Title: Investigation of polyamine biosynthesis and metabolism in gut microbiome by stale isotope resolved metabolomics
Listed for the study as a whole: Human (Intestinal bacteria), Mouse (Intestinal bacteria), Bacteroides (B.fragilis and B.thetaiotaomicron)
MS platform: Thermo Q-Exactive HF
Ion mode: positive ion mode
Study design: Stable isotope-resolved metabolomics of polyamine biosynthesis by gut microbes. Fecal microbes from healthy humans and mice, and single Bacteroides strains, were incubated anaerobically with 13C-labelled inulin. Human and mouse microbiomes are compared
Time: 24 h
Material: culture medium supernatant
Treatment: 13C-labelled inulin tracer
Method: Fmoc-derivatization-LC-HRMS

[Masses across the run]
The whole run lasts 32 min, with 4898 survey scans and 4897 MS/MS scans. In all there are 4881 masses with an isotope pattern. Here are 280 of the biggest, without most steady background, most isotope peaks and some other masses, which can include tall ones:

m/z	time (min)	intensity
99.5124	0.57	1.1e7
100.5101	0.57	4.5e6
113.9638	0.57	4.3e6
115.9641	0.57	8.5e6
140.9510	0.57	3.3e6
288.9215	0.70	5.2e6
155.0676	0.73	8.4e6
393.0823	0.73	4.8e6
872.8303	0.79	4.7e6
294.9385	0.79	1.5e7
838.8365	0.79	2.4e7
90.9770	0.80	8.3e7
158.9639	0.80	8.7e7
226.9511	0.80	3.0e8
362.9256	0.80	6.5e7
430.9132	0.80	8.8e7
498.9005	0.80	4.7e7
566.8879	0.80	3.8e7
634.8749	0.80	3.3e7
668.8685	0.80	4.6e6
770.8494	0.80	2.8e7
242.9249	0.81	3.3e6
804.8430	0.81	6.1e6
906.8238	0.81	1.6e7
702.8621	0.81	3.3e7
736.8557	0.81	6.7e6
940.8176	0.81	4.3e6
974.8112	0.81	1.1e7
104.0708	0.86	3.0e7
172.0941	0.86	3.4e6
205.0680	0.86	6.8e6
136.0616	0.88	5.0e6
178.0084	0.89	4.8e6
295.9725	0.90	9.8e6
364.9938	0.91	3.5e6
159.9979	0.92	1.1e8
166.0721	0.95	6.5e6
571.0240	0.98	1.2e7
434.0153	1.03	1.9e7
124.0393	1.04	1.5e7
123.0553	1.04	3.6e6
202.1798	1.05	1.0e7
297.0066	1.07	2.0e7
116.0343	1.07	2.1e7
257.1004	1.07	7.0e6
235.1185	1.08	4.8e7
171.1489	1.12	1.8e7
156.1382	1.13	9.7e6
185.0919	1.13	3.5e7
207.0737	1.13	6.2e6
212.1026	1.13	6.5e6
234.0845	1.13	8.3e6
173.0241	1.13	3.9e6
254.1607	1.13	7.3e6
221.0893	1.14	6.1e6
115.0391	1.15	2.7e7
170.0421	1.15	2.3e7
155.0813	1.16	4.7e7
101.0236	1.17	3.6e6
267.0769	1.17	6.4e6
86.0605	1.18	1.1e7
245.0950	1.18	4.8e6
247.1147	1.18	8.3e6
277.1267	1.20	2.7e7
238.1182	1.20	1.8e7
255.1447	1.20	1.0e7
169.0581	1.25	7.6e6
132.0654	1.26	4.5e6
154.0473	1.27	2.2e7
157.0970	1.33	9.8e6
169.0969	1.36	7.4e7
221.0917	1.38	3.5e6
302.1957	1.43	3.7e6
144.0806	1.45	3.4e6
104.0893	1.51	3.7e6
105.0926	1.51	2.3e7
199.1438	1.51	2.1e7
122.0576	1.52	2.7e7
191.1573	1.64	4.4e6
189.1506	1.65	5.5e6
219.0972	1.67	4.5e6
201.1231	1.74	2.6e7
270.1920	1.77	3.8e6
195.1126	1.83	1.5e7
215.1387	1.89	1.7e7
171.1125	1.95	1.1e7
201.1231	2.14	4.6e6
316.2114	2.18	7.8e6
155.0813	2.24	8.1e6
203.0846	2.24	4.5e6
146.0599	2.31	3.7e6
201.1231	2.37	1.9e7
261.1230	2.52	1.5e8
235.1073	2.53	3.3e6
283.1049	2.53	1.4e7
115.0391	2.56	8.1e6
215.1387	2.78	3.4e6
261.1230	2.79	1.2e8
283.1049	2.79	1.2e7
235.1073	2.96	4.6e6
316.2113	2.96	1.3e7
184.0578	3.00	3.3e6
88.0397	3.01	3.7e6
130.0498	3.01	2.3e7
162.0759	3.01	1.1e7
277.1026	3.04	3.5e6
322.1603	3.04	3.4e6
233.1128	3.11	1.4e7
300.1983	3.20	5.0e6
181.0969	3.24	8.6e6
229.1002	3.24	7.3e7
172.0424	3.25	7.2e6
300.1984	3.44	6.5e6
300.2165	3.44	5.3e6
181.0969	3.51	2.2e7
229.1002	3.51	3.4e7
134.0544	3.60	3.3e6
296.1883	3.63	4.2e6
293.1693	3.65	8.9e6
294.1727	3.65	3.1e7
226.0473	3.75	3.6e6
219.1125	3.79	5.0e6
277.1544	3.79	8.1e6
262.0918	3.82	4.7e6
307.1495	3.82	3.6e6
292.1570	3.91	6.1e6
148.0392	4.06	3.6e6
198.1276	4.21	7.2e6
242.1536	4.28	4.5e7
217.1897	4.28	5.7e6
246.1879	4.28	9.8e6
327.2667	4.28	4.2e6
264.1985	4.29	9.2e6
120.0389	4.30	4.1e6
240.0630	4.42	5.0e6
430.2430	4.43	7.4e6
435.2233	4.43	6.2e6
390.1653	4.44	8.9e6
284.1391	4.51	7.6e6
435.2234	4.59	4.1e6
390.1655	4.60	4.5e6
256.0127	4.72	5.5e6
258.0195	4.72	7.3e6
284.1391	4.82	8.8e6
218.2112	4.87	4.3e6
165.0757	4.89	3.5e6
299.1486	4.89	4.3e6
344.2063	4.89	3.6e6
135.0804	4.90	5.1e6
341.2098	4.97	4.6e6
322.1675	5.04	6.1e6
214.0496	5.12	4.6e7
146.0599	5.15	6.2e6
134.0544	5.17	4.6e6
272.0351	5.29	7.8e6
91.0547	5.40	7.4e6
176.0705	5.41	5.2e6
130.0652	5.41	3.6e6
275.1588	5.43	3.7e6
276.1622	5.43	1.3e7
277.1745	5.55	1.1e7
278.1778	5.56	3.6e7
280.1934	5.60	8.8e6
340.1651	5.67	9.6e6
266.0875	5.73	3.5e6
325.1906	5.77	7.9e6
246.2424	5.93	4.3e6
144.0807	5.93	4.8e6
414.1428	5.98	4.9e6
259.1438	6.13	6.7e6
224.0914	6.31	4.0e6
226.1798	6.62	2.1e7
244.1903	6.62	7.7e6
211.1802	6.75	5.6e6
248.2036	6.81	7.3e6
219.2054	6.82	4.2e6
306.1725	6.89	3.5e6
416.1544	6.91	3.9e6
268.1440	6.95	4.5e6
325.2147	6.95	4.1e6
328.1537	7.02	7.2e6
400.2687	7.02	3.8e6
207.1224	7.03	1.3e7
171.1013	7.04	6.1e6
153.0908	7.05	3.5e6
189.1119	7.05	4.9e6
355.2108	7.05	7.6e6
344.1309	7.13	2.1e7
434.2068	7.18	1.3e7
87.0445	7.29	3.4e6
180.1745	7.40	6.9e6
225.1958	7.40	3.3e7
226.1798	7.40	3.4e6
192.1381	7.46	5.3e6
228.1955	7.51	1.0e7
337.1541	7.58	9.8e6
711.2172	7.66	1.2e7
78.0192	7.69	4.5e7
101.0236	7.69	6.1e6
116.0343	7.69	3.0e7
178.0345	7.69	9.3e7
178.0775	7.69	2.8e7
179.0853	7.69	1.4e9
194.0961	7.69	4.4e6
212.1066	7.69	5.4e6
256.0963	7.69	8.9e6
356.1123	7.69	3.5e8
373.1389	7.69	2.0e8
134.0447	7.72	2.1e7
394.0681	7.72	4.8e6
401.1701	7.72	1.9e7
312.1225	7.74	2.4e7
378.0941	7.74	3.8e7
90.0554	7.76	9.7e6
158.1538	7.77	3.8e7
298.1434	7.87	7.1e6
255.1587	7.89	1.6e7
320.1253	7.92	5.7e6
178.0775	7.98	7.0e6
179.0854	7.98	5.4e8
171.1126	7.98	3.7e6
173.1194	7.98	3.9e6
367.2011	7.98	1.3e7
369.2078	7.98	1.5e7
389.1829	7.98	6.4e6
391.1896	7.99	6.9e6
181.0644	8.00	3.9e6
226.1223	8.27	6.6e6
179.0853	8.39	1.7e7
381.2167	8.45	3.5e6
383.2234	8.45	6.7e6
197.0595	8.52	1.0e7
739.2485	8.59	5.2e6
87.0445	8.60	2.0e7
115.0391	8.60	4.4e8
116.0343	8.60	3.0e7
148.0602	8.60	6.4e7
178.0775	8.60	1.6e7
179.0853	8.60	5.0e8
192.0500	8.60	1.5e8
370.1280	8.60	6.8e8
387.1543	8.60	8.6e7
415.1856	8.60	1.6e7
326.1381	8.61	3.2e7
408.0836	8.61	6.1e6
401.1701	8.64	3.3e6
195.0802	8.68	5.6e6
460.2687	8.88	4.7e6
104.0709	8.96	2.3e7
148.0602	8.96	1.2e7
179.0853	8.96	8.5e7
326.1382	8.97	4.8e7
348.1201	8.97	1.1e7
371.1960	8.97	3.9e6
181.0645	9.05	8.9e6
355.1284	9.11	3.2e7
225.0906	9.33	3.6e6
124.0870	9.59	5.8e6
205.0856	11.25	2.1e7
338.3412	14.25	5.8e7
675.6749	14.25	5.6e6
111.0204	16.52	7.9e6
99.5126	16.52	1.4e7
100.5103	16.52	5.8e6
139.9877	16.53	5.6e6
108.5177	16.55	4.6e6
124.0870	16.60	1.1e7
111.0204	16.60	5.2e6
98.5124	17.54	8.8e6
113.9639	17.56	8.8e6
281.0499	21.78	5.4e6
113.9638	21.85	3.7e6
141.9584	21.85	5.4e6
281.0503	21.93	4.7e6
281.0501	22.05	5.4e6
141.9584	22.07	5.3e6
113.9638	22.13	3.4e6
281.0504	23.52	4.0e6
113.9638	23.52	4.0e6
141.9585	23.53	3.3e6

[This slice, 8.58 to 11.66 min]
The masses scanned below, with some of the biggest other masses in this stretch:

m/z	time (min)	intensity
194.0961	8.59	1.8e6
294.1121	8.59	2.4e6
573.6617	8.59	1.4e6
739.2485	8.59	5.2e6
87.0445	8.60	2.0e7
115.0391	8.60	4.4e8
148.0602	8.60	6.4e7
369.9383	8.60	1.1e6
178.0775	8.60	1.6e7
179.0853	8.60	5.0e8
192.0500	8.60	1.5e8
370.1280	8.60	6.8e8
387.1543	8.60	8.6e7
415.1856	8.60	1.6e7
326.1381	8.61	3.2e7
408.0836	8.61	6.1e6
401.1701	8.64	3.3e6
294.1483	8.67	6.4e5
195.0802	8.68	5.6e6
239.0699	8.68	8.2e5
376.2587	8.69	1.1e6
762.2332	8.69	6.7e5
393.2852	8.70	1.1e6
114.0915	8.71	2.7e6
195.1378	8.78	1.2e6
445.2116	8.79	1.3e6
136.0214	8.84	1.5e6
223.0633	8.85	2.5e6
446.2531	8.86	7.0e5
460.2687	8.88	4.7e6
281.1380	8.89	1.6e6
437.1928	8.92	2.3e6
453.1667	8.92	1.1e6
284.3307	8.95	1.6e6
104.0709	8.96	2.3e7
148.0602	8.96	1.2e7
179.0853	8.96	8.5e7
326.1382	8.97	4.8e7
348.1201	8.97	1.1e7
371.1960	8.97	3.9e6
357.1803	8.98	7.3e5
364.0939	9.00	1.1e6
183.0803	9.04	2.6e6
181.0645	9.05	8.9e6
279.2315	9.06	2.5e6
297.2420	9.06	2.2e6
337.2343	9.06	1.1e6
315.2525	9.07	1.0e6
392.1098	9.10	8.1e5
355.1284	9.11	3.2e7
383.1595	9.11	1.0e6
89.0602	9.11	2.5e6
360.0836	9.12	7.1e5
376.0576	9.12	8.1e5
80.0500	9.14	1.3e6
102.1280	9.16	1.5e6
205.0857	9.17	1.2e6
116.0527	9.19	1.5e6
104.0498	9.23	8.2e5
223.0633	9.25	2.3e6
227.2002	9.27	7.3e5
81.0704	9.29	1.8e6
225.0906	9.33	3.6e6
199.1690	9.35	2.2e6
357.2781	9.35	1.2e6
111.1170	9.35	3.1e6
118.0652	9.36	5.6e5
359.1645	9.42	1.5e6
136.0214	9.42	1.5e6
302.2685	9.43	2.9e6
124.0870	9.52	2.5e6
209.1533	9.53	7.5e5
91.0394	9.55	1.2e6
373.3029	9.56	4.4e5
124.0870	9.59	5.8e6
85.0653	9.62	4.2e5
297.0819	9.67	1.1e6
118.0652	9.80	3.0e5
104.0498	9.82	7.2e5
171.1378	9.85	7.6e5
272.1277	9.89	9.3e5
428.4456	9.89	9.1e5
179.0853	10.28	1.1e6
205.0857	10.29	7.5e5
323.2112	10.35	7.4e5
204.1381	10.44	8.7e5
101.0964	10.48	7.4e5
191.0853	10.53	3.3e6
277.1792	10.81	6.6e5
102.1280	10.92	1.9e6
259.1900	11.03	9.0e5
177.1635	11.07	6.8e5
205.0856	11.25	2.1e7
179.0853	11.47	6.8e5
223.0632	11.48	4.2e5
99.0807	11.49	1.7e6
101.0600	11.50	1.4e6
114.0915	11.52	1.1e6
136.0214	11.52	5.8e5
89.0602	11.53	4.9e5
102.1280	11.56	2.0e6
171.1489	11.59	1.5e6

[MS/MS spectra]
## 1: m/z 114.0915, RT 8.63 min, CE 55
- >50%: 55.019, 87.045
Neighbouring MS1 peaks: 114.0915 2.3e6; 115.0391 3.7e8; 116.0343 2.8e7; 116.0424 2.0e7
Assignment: Composition C6H12NO+; not identified further. A better scan would help confirm this.
Peak formulas, by exact mass: 55.019: C3H3O+ (loss of C3H9N)

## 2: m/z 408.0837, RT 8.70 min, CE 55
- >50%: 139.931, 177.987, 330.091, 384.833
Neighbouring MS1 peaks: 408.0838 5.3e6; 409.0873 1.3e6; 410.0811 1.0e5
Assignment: Ion formula probably C20H19KNO6+. This ion alone may not settle the call. Much of the strong signal is not assigned to this ion.

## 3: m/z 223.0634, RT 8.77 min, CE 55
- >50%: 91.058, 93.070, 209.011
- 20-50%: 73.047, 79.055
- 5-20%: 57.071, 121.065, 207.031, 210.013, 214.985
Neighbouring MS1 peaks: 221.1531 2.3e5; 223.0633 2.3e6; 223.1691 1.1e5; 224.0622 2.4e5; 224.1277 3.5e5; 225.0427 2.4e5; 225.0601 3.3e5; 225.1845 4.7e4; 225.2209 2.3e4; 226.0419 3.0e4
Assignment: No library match. No confident formula. Low-mass fragments fit 121.065 C8H9O+, 93.070 C7H9+, 79.055 C6H7+.

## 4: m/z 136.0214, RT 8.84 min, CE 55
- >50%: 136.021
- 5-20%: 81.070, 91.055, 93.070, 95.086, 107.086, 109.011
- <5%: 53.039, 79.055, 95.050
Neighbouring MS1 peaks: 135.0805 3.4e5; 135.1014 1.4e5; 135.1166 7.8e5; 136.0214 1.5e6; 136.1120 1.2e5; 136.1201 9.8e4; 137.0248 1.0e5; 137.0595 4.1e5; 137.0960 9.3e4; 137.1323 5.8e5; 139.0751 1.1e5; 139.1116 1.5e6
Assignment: Ion formula probably C7H6NS+.

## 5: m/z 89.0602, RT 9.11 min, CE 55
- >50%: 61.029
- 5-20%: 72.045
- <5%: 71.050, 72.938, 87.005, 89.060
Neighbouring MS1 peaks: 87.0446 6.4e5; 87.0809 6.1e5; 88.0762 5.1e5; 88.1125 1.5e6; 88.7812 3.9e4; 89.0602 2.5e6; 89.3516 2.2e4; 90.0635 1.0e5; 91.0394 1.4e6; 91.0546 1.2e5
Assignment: C4H9O2+; most likely C4H8O2 as [M+H]+. No structure assigned.
Ranked candidates for C4H8O2 [M+H]+: Ethyl acetate, CCOC(C)=O (41%); 2-methoxy-3-methyloxirane, COC1OC1C (5%); 2-methyloxetan-2-ol, CC1(O)CCO1 (4%); none of these (50%)
Peak formulas, by exact mass: 89.060: precursor; 61.029: C2H5O2+ (loss of C2H4)

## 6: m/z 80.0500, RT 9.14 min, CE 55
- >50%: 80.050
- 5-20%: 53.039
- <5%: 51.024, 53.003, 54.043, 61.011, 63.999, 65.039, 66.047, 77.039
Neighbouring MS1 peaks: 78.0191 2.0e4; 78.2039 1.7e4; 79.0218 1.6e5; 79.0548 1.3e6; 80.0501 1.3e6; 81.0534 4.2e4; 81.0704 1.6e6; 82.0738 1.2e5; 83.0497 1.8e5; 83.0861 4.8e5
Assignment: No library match. No confident formula. Neutral losses: HCN to 53.039.

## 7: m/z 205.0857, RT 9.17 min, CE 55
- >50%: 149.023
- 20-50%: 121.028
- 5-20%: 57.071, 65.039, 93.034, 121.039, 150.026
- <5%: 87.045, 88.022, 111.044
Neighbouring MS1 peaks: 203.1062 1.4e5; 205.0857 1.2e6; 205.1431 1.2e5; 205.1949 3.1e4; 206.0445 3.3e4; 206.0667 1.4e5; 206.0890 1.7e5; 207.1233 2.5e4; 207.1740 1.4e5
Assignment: Likely Monobutyl phthalate, CCCCOC(=O)c1ccccc1C(=O)O or a close isomer (C12H14O4, [M+H-H2O]+).
Ranked candidates for C12H14O4 [M+H-H2O]+: Monobutyl phthalate, CCCCOC(=O)c1ccccc1C(=O)O (45%); none of these (55%)
Peak formulas, by exact mass: 149.023: C8H5O3+ (loss of C4H8); 121.028: C7H5O2+ (loss of C5H8O); 93.034: C6H5O+; 65.039: C5H5+; 57.071: C4H9+

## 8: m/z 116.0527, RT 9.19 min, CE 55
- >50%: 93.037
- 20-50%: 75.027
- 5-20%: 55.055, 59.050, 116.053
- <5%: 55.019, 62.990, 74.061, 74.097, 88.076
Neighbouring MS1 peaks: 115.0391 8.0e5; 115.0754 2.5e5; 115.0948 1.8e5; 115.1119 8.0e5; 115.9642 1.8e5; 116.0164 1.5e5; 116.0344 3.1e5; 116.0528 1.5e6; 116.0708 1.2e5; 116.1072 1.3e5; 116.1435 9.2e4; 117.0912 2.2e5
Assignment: Ion formula probably C5H10NS+. Much of the strong signal is not assigned to this ion.

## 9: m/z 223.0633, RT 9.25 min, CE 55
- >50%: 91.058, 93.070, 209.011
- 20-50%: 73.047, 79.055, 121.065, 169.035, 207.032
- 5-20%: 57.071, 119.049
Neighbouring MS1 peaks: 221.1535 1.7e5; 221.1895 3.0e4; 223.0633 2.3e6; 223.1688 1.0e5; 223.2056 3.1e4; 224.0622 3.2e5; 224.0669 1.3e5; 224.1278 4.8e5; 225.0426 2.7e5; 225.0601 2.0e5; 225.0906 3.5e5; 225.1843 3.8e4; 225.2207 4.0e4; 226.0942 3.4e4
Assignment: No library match. No confident formula. Low-mass fragments fit 121.065 C8H9O+, 93.070 C7H9+.

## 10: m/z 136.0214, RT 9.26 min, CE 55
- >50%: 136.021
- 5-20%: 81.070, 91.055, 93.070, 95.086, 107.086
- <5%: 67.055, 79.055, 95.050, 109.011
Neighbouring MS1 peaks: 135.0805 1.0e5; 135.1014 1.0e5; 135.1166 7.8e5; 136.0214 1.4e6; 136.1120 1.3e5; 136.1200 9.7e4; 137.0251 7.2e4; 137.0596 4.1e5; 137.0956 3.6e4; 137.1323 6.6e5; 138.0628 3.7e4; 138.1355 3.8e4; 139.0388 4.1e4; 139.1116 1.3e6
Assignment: Ion formula probably C7H6NS+.

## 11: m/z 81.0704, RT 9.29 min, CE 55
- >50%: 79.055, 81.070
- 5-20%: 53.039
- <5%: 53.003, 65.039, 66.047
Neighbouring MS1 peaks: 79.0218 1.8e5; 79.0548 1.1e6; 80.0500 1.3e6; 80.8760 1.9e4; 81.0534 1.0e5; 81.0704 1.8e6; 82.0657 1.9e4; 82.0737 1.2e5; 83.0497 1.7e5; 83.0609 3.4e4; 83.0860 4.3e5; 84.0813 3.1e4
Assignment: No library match. No confident formula. Neutral losses: C2H4 to 53.039. Low-mass fragments fit 79.055 C6H7+.

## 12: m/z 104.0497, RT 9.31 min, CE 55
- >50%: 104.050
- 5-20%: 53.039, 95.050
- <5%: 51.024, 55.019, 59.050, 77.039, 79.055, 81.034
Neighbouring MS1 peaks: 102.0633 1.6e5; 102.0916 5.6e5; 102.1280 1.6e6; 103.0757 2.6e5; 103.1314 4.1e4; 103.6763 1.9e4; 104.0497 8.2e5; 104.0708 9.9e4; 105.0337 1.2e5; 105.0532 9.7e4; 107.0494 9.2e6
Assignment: Composition C7H6N+; not identified further.

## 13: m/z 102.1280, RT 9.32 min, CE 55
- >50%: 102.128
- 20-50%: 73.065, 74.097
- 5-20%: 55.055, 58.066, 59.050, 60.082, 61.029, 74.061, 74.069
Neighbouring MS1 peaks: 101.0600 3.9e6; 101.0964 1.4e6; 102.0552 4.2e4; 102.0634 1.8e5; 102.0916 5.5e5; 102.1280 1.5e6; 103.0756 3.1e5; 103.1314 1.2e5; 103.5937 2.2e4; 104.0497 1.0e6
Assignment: Ion formula probably C6H16N+.

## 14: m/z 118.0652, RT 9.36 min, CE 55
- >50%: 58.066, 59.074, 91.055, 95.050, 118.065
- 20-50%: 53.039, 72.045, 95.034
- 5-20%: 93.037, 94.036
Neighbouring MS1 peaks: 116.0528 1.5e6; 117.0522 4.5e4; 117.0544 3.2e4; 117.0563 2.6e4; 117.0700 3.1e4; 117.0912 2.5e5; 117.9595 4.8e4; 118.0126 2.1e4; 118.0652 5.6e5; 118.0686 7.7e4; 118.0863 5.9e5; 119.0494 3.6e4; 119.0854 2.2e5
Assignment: Ion formula probably C8H8N+. The spectrum may be mixed.

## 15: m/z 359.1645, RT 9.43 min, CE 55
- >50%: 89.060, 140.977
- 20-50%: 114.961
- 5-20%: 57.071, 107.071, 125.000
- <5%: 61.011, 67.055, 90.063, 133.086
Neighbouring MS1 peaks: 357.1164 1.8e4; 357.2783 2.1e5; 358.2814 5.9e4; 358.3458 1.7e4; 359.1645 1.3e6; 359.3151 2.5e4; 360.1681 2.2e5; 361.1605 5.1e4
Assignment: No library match. Candidate ion formulas, none certain: C19H28NaO3S+ 0.16. Low-mass fragments fit 107.071 C4H11O3+, 89.060 C4H9O2+.

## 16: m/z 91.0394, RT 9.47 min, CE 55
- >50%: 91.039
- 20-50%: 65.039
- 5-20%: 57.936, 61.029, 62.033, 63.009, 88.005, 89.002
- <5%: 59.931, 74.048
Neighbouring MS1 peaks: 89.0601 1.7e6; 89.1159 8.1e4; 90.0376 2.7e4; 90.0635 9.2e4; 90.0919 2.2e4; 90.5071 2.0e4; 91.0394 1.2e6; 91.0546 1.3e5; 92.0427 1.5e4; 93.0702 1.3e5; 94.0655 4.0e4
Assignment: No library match. No confident formula. Neutral losses: C2H4 to 63.009, CH2O to 61.029.

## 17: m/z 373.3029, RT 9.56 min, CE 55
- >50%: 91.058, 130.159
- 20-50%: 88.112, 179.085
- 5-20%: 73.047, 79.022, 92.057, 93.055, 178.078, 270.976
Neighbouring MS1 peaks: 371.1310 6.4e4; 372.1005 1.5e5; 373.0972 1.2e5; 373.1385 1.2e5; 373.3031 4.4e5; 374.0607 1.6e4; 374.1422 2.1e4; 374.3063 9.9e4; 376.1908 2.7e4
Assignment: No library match. No confident formula. Low-mass fragments fit 130.159 C8H20N+, 93.055 C3H9O3+, 88.112 C5H14N+.

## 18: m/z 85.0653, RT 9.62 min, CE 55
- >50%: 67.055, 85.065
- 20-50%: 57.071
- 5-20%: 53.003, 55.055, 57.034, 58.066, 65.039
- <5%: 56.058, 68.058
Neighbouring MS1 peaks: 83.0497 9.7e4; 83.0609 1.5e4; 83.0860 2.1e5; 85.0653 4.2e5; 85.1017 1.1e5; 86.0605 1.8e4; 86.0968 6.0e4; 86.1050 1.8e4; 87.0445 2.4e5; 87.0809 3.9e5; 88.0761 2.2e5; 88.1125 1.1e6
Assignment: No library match. No confident formula. Neutral losses: H2O to 67.055, CO to 57.071.

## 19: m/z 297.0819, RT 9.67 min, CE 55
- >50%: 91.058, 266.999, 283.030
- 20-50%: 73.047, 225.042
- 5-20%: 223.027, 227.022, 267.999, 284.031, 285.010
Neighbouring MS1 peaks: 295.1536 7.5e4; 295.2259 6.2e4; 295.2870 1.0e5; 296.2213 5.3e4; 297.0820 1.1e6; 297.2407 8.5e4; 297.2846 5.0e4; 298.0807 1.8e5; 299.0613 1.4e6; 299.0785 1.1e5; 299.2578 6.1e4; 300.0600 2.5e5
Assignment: Reads as siloxane background ion.

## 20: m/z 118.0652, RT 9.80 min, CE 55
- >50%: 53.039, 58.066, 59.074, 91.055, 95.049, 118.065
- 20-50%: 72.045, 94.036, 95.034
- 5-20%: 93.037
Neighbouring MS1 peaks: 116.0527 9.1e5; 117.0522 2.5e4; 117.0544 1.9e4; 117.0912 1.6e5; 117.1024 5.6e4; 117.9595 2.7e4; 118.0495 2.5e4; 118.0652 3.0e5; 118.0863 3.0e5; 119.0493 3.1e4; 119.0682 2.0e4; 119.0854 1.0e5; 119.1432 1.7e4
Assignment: Ion formula probably C8H8N+. The spectrum may be mixed.

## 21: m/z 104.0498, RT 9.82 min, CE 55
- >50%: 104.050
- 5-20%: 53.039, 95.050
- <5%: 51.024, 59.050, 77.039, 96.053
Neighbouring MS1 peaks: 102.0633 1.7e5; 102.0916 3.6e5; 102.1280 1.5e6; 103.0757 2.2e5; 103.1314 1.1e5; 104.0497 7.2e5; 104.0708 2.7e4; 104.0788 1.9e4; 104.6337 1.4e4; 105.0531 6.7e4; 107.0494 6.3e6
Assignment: Composition C7H6N+; not identified further.

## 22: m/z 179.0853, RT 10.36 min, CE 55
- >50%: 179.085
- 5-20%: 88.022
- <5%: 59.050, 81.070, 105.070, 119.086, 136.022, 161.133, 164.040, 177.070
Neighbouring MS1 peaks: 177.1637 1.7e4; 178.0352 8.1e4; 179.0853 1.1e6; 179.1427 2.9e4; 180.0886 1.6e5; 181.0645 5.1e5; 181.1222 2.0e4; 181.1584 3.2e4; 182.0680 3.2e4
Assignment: Composition C14H11+; not identified further.

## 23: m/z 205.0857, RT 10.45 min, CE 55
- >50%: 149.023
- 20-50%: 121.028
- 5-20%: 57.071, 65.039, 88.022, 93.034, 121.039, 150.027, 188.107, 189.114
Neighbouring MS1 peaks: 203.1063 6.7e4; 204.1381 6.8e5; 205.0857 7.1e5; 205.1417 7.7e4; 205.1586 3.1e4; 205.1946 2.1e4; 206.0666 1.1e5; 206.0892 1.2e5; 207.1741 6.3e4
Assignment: Likely Monobutyl phthalate, CCCCOC(=O)c1ccccc1C(=O)O or a close isomer (C12H14O4, [M+H-H2O]+).
Ranked candidates for C12H14O4 [M+H-H2O]+: Monobutyl phthalate, CCCCOC(=O)c1ccccc1C(=O)O (45%); none of these (55%)
Peak formulas, by exact mass: 149.023: C8H5O3+ (loss of C4H8); 121.028: C7H5O2+ (loss of C5H8O); 93.034: C6H5O+; 65.039: C5H5+; 57.071: C4H9+

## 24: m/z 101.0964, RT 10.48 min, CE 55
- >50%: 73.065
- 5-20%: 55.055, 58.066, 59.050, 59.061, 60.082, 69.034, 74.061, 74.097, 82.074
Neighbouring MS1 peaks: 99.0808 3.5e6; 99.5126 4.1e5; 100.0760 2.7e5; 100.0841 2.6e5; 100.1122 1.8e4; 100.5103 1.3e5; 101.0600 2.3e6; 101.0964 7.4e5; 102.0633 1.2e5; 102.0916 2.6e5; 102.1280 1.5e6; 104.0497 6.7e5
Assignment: Ion formula probably C6H13O+. The spectrum may be mixed.
Ranked candidates for C6H12O [M+H]+: 2-ethyl-2-methylcyclopropan-1-ol, CCC1(C)CC1O (9%); 2-Methylpentanal, CCCC(C)C=O (8%); 2-Hexanone, CCCCC(C)=O (7%); 1-ethoxy-2-methylcyclopropane, CCOC1CC1C (5%); none of these (71%)
Peak formulas, by exact mass: 73.065: C4H9O+ (loss of C2H4); 59.050: C3H7O+ (loss of C3H6); 55.055: C4H7+ (loss of C2H6O)

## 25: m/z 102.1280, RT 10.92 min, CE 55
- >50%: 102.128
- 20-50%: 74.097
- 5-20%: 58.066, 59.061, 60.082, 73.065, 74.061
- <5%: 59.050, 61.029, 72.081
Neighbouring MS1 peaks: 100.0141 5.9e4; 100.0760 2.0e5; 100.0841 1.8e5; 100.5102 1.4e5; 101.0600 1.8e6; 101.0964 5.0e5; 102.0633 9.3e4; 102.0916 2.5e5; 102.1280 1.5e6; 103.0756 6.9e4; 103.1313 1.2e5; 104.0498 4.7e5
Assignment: Ion formula probably C6H16N+.
Ranked candidates for C6H15N [M+H]+: Triethylamine, CCN(CC)CC (37%); none of these (63%)
Peak formulas, by exact mass: 102.128: precursor; 74.097: C4H12N+ (loss of C2H4); 72.081: C4H10N+ (loss of C2H6); 60.082: C3H10N+ (loss of C3H6); 58.066: C3H8N+ (loss of C3H8)

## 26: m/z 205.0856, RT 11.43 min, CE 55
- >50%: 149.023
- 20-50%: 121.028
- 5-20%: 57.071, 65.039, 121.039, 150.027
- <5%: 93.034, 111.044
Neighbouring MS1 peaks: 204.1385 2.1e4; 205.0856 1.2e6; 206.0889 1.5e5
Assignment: Likely Monobutyl phthalate, CCCCOC(=O)c1ccccc1C(=O)O or a close isomer (C12H14O4, [M+H-H2O]+).
Ranked candidates for C12H14O4 [M+H-H2O]+: Monobutyl phthalate, CCCCOC(=O)c1ccccc1C(=O)O (45%); none of these (55%)
Peak formulas, by exact mass: 149.023: C8H5O3+ (loss of C4H8); 121.028: C7H5O2+ (loss of C5H8O); 93.034: C6H5O+; 65.039: C5H5+; 57.071: C4H9+

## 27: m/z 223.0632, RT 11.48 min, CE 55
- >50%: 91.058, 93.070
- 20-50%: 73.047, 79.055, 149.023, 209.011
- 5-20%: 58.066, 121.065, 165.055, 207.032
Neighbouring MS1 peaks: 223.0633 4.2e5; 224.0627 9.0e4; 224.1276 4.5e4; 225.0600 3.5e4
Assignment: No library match. No confident formula. Low-mass fragments fit 121.065 C8H9O+, 93.070 C7H9+, 79.055 C6H7+.

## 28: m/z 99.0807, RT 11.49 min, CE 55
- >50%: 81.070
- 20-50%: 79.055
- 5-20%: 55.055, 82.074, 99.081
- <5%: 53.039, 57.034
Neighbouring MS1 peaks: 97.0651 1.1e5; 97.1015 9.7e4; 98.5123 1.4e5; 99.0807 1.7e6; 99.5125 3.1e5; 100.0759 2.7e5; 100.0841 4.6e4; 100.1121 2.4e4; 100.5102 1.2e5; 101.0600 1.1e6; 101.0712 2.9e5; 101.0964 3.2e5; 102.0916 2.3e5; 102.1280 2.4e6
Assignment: C6H11O+; most likely C6H10O as [M+H]+. No structure assigned.
Ranked candidates for C6H10O [M+H]+: Cyclohexanone, O=C1CCCCC1 (25%); 3-methylcyclopentanone, CC1CCC(=O)C1 (8%); 4-hexen-3-one, CC=CC(=O)CC (7%); none of these (60%)
Peak formulas, by exact mass: 99.081: precursor; 81.070: C6H9+ (loss of H2O); 57.034: C3H5O+ (loss of C3H6); 55.055: C4H7+ (loss of C2H4O)

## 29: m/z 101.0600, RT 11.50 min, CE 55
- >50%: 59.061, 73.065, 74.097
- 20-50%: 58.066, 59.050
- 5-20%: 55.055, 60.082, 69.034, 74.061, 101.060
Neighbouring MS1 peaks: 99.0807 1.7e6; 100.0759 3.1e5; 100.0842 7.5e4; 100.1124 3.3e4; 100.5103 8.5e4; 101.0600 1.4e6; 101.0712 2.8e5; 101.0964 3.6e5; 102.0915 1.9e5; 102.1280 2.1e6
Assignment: Ion formula probably C5H9O2+.
Ranked candidates for C5H8O2 [M+H]+: Acetylacetone, CC(=O)CC(C)=O (29%); none of these (71%)
Peak formulas, by exact mass: 101.060: precursor; 73.065: C4H9O+ (loss of CO); 69.034: C4H5O+ (loss of CH4O); 59.050: C3H7O+ (loss of C2H2O); 55.055: C4H7+ (loss of CH2O2)

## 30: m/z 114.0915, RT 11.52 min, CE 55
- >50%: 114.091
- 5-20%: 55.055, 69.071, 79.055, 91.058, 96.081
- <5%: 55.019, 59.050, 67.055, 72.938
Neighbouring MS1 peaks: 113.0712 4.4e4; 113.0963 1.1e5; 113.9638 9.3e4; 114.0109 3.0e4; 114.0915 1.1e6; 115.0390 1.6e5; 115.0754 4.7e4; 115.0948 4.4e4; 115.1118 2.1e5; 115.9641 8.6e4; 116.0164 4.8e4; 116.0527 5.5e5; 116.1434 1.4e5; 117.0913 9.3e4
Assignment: [M+H]+ of C6H11NO; best candidate, uncertain: Caprolactam, OC1=NCCCCC1.
Ranked candidates for C6H11NO [M+H]+: Caprolactam, OC1=NCCCCC1 (69%); Cyclohexanone oxime, ON=C1CCCCC1 (7%); none of these (24%)
Peak formulas, by exact mass: 114.091: precursor; 96.081: C6H10N+ (loss of H2O); 79.055: C6H7+ (loss of H2O + NH3); 69.071: C5H9+ (loss of CH3NO); 67.055: C5H7+ (loss of CH5NO); 59.050: C3H7O+ (loss of C3H5N); 55.055: C4H7+ (loss of C2H5NO); 55.019: C3H3O+ (loss of C3H9N)

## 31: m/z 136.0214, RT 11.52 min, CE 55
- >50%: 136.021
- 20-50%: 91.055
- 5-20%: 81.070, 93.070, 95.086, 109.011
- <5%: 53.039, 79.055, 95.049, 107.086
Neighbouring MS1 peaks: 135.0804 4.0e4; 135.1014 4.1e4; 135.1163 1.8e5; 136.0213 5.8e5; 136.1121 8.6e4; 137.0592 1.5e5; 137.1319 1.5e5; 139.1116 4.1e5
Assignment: Ion formula probably C7H6NS+.

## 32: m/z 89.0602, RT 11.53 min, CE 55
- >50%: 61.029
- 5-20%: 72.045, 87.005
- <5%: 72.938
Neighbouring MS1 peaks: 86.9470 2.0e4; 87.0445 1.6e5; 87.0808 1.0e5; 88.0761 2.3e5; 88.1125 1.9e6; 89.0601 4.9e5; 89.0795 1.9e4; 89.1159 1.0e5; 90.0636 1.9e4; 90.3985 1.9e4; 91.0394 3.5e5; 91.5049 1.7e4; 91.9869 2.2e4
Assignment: C4H9O2+; most likely C4H8O2 as [M+H]+. No structure assigned.
Ranked candidates for C4H8O2 [M+H]+: Ethyl acetate, CCOC(C)=O (24%); 2-methyloxetan-2-ol, CC1(O)CCO1 (5%); 2-methoxy-3-methyloxirane, COC1OC1C (4%); none of these (67%)
Peak formulas, by exact mass: 61.029: C2H5O2+ (loss of C2H4)

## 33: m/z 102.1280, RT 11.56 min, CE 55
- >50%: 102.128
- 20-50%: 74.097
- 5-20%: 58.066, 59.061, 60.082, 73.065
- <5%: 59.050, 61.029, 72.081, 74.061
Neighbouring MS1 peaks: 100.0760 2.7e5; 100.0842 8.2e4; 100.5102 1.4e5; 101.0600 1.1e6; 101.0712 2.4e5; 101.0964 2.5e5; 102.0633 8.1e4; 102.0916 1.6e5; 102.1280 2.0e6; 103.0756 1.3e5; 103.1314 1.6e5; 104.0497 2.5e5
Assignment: Ion formula probably C6H16N+.
Ranked candidates for C6H15N [M+H]+: Triethylamine, CCN(CC)CC (37%); none of these (63%)
Peak formulas, by exact mass: 102.128: precursor; 74.097: C4H12N+ (loss of C2H4); 72.081: C4H10N+ (loss of C2H6); 60.082: C3H10N+ (loss of C3H6); 58.066: C3H8N+ (loss of C3H8)

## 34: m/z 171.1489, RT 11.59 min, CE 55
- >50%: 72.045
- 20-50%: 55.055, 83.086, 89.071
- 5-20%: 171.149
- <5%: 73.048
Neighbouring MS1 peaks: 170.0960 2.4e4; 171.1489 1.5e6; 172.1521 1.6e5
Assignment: C9H19N2O+; most likely C9H18N2O as [M+H]+. No structure assigned.
Ranked candidates for C9H18N2O [M+H]+: 3-Cyclohexyl-1,1-dimethylurea, CN(C)C(=O)NC1CCCCC1 (28%); none of these (72%)
Peak formulas, by exact mass: 171.149: precursor; 89.071: C3H9N2O+ (loss of C6H10); 83.086: C6H11+ (loss of C3H8N2O); 72.045: C3H6NO+ (loss of C6H13N); 55.055: C4H7+

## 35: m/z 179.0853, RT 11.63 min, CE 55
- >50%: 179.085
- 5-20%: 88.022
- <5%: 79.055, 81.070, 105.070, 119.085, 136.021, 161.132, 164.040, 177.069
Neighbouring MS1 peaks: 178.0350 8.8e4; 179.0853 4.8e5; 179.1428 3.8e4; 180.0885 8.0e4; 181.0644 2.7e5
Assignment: Ion formula probably C14H11+.

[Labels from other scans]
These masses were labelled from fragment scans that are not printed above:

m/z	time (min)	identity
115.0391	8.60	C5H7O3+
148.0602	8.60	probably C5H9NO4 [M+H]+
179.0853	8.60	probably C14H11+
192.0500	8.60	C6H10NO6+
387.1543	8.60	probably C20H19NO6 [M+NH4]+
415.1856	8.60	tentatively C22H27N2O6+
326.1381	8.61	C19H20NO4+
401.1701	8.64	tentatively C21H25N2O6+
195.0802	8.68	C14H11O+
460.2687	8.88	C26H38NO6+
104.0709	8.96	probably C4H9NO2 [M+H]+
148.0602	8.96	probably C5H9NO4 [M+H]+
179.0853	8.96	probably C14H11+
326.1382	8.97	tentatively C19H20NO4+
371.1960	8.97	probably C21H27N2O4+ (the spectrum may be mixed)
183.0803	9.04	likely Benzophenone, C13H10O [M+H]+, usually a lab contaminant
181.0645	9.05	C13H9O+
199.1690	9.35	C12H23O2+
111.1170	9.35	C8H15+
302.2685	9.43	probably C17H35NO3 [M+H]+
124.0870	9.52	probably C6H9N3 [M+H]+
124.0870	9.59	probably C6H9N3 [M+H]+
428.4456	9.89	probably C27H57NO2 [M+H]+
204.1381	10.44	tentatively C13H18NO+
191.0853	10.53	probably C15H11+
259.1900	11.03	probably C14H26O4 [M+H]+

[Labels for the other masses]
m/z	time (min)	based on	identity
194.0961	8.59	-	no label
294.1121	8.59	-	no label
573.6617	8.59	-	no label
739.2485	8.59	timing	probably [2M+H]+ of the molecule that gives 387.1543 (C20H19NO6)
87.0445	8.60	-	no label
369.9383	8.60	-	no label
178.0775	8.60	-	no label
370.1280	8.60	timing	probably [M+H]+ of the molecule that gives 387.1543 (C20H19NO6)
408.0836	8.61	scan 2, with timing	probably [M+K]+ of the molecule that gives 387.1543 (C20H19NO6)
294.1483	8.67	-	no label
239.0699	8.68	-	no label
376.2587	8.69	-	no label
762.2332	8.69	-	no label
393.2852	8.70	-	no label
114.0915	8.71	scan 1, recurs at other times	probably C6H12NO+ (perhaps background, or a peak's tail)
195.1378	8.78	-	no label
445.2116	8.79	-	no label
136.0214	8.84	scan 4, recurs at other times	tentatively C7H6NS+ (perhaps background, or a peak's tail)
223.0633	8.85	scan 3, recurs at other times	no label (perhaps background, or a peak's tail)
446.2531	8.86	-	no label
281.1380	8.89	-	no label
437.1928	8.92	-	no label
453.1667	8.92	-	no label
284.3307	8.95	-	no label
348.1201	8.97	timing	probably [M+Na]+ of the molecule that gives 326.1382 (tentatively C19H19NO4)
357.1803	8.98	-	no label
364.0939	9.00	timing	probably [M+K]+ of the molecule that gives 326.1382 (tentatively C19H19NO4)
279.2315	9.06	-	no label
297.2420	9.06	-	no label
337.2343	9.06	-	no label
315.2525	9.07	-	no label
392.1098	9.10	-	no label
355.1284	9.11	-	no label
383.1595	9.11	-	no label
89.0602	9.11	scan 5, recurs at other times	probably C4H8O2 [M+H]+ (perhaps background, or a peak's tail)
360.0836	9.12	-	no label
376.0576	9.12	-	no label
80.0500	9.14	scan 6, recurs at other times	no label (perhaps background, or a peak's tail)
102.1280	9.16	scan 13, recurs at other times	tentatively C6H16N+ (perhaps background, or a peak's tail)
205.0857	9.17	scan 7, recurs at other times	likely Monobutyl phthalate or an isomer, C12H14O4 [M+H-H2O]+, usually a lab contaminant (perhaps background, or a peak's tail)
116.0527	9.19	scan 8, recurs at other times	tentatively C5H10NS+ (the spectrum may be mixed) (perhaps background, or a peak's tail)
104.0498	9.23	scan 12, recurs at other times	probably C7H6N+ (perhaps background, or a peak's tail)
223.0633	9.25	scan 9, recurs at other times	no label (perhaps background, or a peak's tail)
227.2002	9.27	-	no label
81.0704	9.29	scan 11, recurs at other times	no label (perhaps background, or a peak's tail)
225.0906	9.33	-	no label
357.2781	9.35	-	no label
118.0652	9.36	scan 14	tentatively C8H8N+ (the spectrum may be mixed)
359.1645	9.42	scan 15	no label
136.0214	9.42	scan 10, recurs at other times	tentatively C7H6NS+ (perhaps background, or a peak's tail)
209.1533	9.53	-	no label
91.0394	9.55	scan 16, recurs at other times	no label (perhaps background, or a peak's tail)
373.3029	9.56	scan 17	no label
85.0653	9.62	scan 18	no label
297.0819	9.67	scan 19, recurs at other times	probably a siloxane background ion (perhaps background, or a peak's tail)
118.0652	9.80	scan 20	tentatively C8H8N+ (the spectrum may be mixed)
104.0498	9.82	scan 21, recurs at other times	probably C7H6N+ (perhaps background, or a peak's tail)
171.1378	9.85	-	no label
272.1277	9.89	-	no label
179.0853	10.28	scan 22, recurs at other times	probably C14H11+ (perhaps background, or a peak's tail)
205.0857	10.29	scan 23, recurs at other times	likely Monobutyl phthalate or an isomer, C12H14O4 [M+H-H2O]+, usually a lab contaminant (perhaps background, or a peak's tail)
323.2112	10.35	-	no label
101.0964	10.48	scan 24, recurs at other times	tentatively C6H13O+ (the spectrum may be mixed) (perhaps background, or a peak's tail)
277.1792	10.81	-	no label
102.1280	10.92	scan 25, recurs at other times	tentatively C6H16N+ (perhaps background, or a peak's tail)
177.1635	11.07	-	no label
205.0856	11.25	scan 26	likely Monobutyl phthalate or an isomer, C12H14O4 [M+H-H2O]+, usually a lab contaminant
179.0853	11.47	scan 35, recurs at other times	tentatively C14H11+ (perhaps background, or a peak's tail)
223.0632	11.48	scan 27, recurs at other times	no label (perhaps background, or a peak's tail)
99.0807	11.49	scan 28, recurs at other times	probably C6H10O [M+H]+ (perhaps background, or a peak's tail)
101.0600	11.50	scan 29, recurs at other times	tentatively C5H9O2+ (perhaps background, or a peak's tail)
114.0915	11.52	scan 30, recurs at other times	tentatively Caprolactam, C6H11NO [M+H]+, usually a lab contaminant (perhaps background, or a peak's tail)
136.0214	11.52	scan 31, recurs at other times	tentatively C7H6NS+ (perhaps background, or a peak's tail)
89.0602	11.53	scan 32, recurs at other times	probably C4H8O2 [M+H]+ (perhaps background, or a peak's tail)
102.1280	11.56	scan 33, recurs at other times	tentatively C6H16N+ (perhaps background, or a peak's tail)
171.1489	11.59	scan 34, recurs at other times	probably C9H18N2O [M+H]+ (perhaps background, or a peak's tail)

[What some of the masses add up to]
- At 8.60 min, 4 masses probably come from one molecule, C20H19NO6: 387.1543 [M+NH4]+, 370.1280 [M+H]+, 408.0836 [M+K]+ and 739.2485 [2M+H]+.
- At 8.97 min, 3 masses probably come from one molecule, C19H19NO4: 326.1382 [M+H]+, 348.1201 [M+Na]+ and 364.0939 [M+K]+.